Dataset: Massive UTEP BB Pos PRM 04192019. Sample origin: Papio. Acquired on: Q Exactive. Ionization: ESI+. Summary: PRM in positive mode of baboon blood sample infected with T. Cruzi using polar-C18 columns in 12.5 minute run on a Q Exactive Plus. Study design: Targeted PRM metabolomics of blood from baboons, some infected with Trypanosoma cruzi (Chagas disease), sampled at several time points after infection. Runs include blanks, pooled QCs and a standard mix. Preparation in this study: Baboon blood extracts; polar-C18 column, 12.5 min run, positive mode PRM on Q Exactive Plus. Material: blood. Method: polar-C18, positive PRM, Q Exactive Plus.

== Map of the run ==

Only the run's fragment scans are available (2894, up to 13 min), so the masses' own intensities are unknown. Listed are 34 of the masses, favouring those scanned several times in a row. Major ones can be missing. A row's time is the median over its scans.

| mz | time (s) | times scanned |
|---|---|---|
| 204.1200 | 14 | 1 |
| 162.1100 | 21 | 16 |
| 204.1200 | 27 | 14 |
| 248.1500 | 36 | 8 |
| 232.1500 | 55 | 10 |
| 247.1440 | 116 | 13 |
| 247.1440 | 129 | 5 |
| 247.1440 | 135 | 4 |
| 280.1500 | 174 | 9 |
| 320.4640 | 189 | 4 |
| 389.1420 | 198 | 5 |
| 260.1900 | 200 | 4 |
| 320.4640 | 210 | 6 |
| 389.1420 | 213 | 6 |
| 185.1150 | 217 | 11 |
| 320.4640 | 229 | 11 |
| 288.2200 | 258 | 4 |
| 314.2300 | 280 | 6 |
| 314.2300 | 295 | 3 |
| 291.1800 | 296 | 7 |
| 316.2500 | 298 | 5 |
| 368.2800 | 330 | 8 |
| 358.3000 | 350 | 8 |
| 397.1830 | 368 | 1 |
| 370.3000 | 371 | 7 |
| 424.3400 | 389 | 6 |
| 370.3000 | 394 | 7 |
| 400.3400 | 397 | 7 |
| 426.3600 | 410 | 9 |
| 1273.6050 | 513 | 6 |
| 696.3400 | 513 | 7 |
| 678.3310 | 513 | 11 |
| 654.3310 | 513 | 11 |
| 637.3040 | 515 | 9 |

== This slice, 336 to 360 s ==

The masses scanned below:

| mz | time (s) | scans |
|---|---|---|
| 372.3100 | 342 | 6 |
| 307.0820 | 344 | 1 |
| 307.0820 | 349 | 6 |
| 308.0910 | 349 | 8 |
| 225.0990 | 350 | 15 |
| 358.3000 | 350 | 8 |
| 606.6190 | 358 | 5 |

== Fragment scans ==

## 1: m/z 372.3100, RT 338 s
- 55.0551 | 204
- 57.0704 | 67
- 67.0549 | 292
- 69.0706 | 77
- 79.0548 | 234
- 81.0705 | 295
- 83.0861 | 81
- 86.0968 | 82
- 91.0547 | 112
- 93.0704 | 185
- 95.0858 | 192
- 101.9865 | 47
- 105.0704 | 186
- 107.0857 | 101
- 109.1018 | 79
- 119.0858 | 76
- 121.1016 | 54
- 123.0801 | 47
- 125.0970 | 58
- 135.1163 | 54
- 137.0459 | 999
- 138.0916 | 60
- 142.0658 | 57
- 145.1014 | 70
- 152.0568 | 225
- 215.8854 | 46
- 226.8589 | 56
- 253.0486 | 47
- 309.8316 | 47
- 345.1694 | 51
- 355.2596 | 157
The ion is C21H42NO4+. This scan alone may not settle the call.
Peak formulas, by exact mass:
- 55.0551: C4H7+
- 57.0704: C4H9+
- 67.0549: C5H7+
- 69.0706: C5H9+
- 79.0548: C6H7+
- 81.0705: C6H9+
- 83.0861: C6H11+
- 86.0968: C5H12N+
- 91.0547: C7H7+
- 93.0704: C7H9+
- 95.0858: C7H11+
- 105.0704: C8H9+
- 107.0857: C8H11+
- 109.1018: C8H13+
- 119.0858: C9H11+
- 121.1016: C9H13+
- 123.0801: C8H11O+
- 125.0970: C8H13O+
- 135.1163: C10H15+
- 138.0916: C8H12NO+
- 145.1014: C11H13+

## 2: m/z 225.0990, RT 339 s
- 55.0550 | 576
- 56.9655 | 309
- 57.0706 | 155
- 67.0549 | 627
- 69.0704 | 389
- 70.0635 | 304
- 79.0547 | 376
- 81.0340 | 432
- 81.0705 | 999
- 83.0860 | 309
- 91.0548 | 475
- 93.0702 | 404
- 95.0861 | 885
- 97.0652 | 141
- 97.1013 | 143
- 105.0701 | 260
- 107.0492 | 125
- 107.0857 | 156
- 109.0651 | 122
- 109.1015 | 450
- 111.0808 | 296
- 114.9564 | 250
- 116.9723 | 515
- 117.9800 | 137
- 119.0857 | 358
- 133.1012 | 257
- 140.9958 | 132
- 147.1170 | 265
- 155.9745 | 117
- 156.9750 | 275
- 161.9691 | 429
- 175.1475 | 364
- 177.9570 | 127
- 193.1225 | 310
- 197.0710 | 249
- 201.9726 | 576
Low-mass fragments fit 119.0857 C9H11+, 109.1015 C8H13+, 107.0857 C8H11+, 105.0701 C8H9+, 95.0861 C7H11+, 93.0702 C7H9+, 91.0548 C7H7+, 83.0860 C6H11+, 81.0705 C6H9+, 79.0547 C6H7+, 69.0704 C5H9+, 67.0549 C5H7+, 57.0706 C4H9+, 55.0550 C4H7+. Possible markers: 91.0548 (benzyl or tropylium). Candidate ion formulas, none certain: C9H13N4O3+, score 0.13. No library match.

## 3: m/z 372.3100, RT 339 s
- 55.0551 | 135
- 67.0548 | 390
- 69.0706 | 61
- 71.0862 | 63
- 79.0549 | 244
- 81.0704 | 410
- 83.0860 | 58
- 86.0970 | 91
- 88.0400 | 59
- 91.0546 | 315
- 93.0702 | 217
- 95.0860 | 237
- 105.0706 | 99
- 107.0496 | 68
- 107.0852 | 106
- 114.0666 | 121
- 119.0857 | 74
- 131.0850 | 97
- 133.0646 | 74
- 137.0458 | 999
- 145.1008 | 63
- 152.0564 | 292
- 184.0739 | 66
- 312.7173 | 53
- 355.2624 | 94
The ion is C21H42NO4+. This scan alone may not settle the call.
Peak formulas, by exact mass:
- 55.0551: C4H7+
- 67.0548: C5H7+
- 69.0706: C5H9+
- 71.0862: C5H11+
- 79.0549: C6H7+
- 81.0704: C6H9+
- 83.0860: C6H11+
- 86.0970: C5H12N+
- 88.0400: C3H6NO2+
- 91.0546: C7H7+
- 93.0702: C7H9+
- 95.0860: C7H11+
- 105.0706: C8H9+
- 107.0496: C7H7O+
- 107.0852: C8H11+
- 119.0857: C9H11+
- 131.0850: C10H11+
- 133.0646: C9H9O+
- 145.1008: C11H13+

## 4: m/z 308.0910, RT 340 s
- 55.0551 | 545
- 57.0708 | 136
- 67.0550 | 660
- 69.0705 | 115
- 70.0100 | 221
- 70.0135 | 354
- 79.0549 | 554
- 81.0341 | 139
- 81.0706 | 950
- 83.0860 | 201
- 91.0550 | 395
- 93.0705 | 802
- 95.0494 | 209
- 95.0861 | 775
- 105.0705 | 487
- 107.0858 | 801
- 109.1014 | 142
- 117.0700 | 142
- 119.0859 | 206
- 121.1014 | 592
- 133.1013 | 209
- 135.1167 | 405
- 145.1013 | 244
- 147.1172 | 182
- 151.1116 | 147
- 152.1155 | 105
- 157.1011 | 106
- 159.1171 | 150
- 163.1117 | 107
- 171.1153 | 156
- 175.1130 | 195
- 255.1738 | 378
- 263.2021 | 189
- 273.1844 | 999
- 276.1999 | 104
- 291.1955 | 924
Low-mass fragments fit 145.1013 C11H13+, 133.1013 C10H13+, 121.1014 C9H13+, 119.0859 C9H11+, 117.0700 C9H9+, 109.1014 C8H13+, 107.0858 C8H11+, 105.0705 C8H9+, 95.0861 C7H11+, 93.0705 C7H9+, 91.0550 C7H7+, 83.0860 C6H11+, 81.0706 C6H9+, 79.0549 C6H7+, 69.0705 C5H9+, 67.0550 C5H7+, 57.0708 C4H9+, 55.0551 C4H7+. Possible markers: 91.0550 (benzyl or tropylium). Formula: undetermined. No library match.

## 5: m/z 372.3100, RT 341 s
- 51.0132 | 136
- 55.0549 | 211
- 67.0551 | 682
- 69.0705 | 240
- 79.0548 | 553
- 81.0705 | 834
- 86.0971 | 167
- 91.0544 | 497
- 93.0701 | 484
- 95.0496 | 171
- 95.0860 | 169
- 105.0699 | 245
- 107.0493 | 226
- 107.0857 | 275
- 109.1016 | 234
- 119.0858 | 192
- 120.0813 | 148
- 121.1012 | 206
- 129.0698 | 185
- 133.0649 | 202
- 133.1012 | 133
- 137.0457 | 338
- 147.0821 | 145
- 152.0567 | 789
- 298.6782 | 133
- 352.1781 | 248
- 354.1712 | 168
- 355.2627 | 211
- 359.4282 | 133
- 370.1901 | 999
Best ion formula, uncertain: C21H42NO4+.
Peak formulas, by exact mass:
- 55.0549: C4H7+
- 67.0551: C5H7+
- 69.0705: C5H9+
- 79.0548: C6H7+
- 81.0705: C6H9+
- 86.0971: C5H12N+
- 91.0544: C7H7+
- 93.0701: C7H9+
- 95.0496: C6H7O+
- 95.0860: C7H11+
- 105.0699: C8H9+
- 107.0493: C7H7O+
- 107.0857: C8H11+
- 109.1016: C8H13+
- 119.0858: C9H11+
- 120.0813: C8H10N+
- 121.1012: C9H13+
- 129.0698: C10H9+
- 133.0649: C9H9O+
- 133.1012: C10H13+
- 147.0821: C10H11O+

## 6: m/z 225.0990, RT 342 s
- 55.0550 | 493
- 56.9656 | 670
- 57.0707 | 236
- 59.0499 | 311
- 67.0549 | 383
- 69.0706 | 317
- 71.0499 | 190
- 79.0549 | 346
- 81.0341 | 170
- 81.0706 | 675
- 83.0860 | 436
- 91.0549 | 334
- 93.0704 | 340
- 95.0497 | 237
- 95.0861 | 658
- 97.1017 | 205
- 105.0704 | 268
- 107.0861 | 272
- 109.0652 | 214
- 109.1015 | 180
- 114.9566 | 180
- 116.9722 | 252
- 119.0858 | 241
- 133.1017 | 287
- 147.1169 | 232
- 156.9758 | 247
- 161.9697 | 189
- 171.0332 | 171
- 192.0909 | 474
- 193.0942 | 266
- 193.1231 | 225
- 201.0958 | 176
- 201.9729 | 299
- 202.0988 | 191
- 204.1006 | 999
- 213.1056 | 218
Low-mass fragments fit 133.1017 C10H13+, 119.0858 C9H11+, 109.1015 C8H13+, 107.0861 C8H11+, 105.0704 C8H9+, 95.0861 C7H11+, 93.0704 C7H9+, 91.0549 C7H7+, 83.0860 C6H11+, 81.0706 C6H9+, 79.0549 C6H7+, 69.0706 C5H9+, 67.0549 C5H7+, 59.0499 C3H7O+, 57.0707 C4H9+, 55.0550 C4H7+. Possible markers: 91.0549 (benzyl or tropylium). Formula: undetermined. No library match.

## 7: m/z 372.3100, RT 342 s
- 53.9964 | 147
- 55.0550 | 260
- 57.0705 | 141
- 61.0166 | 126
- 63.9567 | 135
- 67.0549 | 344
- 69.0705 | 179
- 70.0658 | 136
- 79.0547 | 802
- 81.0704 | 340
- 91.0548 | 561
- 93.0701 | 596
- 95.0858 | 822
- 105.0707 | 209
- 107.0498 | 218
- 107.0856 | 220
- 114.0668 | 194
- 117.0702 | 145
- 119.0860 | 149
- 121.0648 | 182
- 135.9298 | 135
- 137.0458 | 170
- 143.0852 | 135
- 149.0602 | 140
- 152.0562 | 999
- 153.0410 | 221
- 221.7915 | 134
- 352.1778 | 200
The ion is C21H42NO4+. This scan alone may not settle the call.
Peak formulas, by exact mass:
- 53.9964: C2NO+
- 55.0550: C4H7+
- 57.0705: C4H9+
- 67.0549: C5H7+
- 69.0705: C5H9+
- 70.0658: C4H8N+
- 79.0547: C6H7+
- 81.0704: C6H9+
- 91.0548: C7H7+
- 93.0701: C7H9+
- 95.0858: C7H11+
- 105.0707: C8H9+
- 107.0498: C7H7O+
- 107.0856: C8H11+
- 117.0702: C9H9+
- 119.0860: C9H11+
- 121.0648: C8H9O+
- 143.0852: C11H11+
- 149.0602: C9H9O2+

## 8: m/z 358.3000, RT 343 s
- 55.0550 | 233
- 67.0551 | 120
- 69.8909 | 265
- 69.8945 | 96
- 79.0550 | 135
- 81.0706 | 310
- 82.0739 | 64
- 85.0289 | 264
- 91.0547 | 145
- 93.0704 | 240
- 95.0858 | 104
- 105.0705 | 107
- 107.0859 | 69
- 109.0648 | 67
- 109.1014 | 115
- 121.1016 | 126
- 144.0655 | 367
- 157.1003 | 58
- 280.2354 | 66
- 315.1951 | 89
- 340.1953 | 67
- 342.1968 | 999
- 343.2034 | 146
Low-mass fragments fit 121.1016 C9H13+, 109.1014 C8H13+, 107.0859 C8H11+, 105.0705 C8H9+, 95.0858 C7H11+, 93.0704 C7H9+, 91.0547 C7H7+, 85.0289 C4H5O2+, 81.0706 C6H9+, 79.0550 C6H7+, 67.0551 C5H7+, 55.0550 C4H7+. Formula: undetermined. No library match.

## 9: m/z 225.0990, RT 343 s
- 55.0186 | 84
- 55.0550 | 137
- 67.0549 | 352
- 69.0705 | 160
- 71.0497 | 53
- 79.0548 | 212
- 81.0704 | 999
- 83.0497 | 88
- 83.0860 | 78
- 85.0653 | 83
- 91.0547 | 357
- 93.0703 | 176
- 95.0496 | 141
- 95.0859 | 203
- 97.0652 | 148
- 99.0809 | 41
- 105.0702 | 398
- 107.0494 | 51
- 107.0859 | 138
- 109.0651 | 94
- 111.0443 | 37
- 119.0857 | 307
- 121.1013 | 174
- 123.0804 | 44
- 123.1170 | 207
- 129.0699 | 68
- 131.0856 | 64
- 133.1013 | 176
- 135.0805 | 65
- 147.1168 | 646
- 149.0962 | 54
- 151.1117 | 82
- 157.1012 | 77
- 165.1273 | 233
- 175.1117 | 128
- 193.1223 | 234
Low-mass fragments fit 121.1013 C9H13+, 119.0857 C9H11+, 107.0859 C8H11+, 105.0702 C8H9+, 95.0859 C7H11+, 93.0703 C7H9+, 91.0547 C7H7+, 83.0860 C6H11+, 81.0704 C6H9+, 79.0548 C6H7+, 69.0705 C5H9+, 67.0549 C5H7+, 55.0550 C4H7+, 55.0186 C3H3O+. Possible markers: 91.0547 (benzyl or tropylium). Formula: undetermined. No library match.

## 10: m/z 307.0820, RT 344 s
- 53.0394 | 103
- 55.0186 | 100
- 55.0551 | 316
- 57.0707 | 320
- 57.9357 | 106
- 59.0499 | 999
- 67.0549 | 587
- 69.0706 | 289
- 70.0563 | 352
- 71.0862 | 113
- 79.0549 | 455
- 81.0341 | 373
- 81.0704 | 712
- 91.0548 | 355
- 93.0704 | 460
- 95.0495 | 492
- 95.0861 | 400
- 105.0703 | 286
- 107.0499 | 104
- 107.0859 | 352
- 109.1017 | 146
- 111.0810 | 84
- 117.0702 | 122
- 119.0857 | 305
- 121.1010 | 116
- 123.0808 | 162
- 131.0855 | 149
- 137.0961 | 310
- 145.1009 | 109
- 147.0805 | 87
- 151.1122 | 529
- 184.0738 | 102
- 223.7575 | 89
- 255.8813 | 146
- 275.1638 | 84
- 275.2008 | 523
Best ion formula, uncertain: C15H15O7+. This spectrum alone may not be enough to confirm it.
Peak formulas, by exact mass:
- 53.0394: C4H5+
- 55.0186: C3H3O+
- 55.0551: C4H7+
- 57.0707: C4H9+
- 59.0499: C3H7O+
- 67.0549: C5H7+
- 69.0706: C5H9+
- 79.0549: C6H7+
- 81.0341: C5H5O+
- 81.0704: C6H9+
- 91.0548: C7H7+
- 93.0704: C7H9+
- 95.0495: C6H7O+
- 95.0861: C7H11+
- 105.0703: C8H9+
- 107.0499: C7H7O+
- 107.0859: C8H11+ (C7H4O7 lost)
- 111.0810: C7H11O+ (C8H4O6 lost)
- 117.0702: C9H9+ (C6H6O7 lost)
- 119.0857: C9H11+ (C6H4O7 lost)
- 123.0808: C8H11O+ (C7H4O6 lost)
- 131.0855: C10H11+ (C5H4O7 lost)
- 145.1009: C11H13+ (C4H2O7 lost)
- 147.0805: C10H11O+ (C5H4O6 lost)

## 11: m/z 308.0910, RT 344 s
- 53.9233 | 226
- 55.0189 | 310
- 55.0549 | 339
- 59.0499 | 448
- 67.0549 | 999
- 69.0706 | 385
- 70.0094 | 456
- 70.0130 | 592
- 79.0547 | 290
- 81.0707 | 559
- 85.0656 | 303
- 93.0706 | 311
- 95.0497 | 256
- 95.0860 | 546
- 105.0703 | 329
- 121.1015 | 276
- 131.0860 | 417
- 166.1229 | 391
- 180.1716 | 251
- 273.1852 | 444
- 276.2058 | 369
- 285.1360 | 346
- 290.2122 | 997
Low-mass fragments fit 131.0860 C10H11+, 121.1015 C9H13+, 105.0703 C8H9+, 95.0860 C7H11+, 93.0706 C7H9+, 81.0707 C6H9+, 79.0547 C6H7+, 69.0706 C5H9+, 67.0549 C5H7+, 59.0499 C3H7O+, 55.0549 C4H7+, 55.0189 C3H3O+. Formula: undetermined. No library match.

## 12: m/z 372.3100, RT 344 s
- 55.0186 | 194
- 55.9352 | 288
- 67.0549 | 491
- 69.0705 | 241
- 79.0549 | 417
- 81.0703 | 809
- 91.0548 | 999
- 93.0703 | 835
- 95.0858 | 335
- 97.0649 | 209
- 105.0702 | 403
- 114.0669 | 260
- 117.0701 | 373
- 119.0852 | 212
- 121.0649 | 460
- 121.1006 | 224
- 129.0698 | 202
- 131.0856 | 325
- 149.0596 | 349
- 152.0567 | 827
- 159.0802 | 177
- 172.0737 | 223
The ion is C21H42NO4+. This scan alone may not settle the call.
Peak formulas, by exact mass:
- 55.0186: C3H3O+
- 67.0549: C5H7+
- 69.0705: C5H9+
- 79.0549: C6H7+
- 81.0703: C6H9+
- 91.0548: C7H7+
- 93.0703: C7H9+
- 95.0858: C7H11+
- 97.0649: C6H9O+
- 105.0702: C8H9+
- 117.0701: C9H9+
- 119.0852: C9H11+
- 121.0649: C8H9O+
- 121.1006: C9H13+
- 129.0698: C10H9+
- 131.0856: C10H11+
- 149.0596: C9H9O2+
- 159.0802: C11H11O+

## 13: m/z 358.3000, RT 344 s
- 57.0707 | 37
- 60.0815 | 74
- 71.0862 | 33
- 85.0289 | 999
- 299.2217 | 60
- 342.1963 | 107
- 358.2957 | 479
Low-mass fragments fit 85.0289 C4H5O2+, 60.0815 C3H10N+. Possible markers: 85.0289 (the acylcarnitine marker). Formula: undetermined. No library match.

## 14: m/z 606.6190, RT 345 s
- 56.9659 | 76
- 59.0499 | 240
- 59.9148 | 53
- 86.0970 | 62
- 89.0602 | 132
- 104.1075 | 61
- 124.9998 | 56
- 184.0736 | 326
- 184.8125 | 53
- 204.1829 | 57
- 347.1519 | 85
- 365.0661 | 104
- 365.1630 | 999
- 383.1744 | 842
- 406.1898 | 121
Low-mass fragments fit 104.1075 C5H14NO+, 89.0602 C4H9O2+, 86.0970 C5H12N+, 59.0499 C3H7O+. Formula: undetermined. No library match.

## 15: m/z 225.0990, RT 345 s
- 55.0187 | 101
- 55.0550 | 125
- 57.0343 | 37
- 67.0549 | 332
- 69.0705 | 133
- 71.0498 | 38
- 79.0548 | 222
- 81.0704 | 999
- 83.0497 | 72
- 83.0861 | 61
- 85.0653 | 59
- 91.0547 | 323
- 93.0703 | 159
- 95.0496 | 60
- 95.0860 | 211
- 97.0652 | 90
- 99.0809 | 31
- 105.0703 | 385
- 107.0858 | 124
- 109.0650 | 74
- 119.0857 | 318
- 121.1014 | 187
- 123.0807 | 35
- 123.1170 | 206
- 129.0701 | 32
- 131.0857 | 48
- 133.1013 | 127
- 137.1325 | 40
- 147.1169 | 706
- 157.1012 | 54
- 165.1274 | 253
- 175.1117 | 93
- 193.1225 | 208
Low-mass fragments fit 133.1013 C10H13+, 121.1014 C9H13+, 119.0857 C9H11+, 107.0858 C8H11+, 105.0703 C8H9+, 95.0860 C7H11+, 93.0703 C7H9+, 91.0547 C7H7+, 83.0861 C6H11+, 81.0704 C6H9+, 79.0548 C6H7+, 69.0705 C5H9+, 67.0549 C5H7+, 55.0550 C4H7+, 55.0187 C3H3O+. Possible markers: 91.0547 (benzyl or tropylium). Formula: undetermined. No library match.

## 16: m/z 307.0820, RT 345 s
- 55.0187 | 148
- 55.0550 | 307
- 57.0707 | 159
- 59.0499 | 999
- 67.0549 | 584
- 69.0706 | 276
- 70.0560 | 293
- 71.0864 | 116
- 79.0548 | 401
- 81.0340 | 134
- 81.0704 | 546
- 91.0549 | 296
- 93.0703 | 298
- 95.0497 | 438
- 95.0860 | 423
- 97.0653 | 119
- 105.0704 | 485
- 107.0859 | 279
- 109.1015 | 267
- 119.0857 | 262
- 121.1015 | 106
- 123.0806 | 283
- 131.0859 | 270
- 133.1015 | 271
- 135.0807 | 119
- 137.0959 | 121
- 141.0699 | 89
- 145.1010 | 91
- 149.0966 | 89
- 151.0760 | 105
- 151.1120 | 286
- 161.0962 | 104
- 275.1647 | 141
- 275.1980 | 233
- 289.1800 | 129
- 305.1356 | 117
Best ion formula, uncertain: C15H15O7+. This spectrum alone may not be enough to confirm it.
Peak formulas, by exact mass:
- 55.0187: C3H3O+
- 55.0550: C4H7+
- 57.0707: C4H9+
- 59.0499: C3H7O+
- 67.0549: C5H7+
- 69.0706: C5H9+
- 79.0548: C6H7+
- 81.0340: C5H5O+
- 81.0704: C6H9+
- 91.0549: C7H7+
- 93.0703: C7H9+
- 95.0497: C6H7O+
- 95.0860: C7H11+
- 97.0653: C6H9O+
- 105.0704: C8H9+
- 107.0859: C8H11+ (C7H4O7 lost)
- 119.0857: C9H11+ (C6H4O7 lost)
- 123.0806: C8H11O+ (C7H4O6 lost)
- 131.0859: C10H11+ (C5H4O7 lost)
- 135.0807: C9H11O+ (C6H4O6 lost)
- 141.0699: C11H9+ (C4H6O7 lost)
- 145.1010: C11H13+ (C4H2O7 lost)
- 151.0760: C9H11O2+ (C6H4O5 lost)
- 161.0962: C11H13O+ (C4H2O6 lost)

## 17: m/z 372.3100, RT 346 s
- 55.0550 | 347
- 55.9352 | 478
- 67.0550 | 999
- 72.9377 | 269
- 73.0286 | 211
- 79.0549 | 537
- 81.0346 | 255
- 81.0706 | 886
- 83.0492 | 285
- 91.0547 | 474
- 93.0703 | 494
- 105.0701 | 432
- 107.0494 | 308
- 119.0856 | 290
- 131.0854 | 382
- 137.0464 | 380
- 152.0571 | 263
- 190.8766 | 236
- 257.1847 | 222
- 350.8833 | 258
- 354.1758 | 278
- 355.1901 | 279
The ion is C21H42NO4+. This scan alone may not settle the call.
Peak formulas, by exact mass:
- 55.0550: C4H7+
- 67.0550: C5H7+
- 73.0286: C3H5O2+
- 79.0549: C6H7+
- 81.0346: C5H5O+
- 81.0706: C6H9+
- 83.0492: C5H7O+
- 91.0547: C7H7+
- 93.0703: C7H9+
- 105.0701: C8H9+
- 107.0494: C7H7O+
- 119.0856: C9H11+
- 131.0854: C10H11+

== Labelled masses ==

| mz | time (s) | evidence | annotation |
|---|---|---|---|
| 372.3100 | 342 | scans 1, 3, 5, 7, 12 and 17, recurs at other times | probably C21H42NO4+ (perhaps background, or a peak's tail) |
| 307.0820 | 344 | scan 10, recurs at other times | tentatively C15H15O7+ (perhaps background, or a peak's tail) |
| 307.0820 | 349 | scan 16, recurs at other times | tentatively C15H15O7+ (perhaps background, or a peak's tail) |
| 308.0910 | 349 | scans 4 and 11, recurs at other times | unknown (perhaps background, or a peak's tail) |
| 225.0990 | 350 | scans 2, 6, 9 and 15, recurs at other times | unknown (perhaps background, or a peak's tail) |
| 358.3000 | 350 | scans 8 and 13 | unknown |
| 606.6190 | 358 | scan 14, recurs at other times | unknown (perhaps background, or a peak's tail) |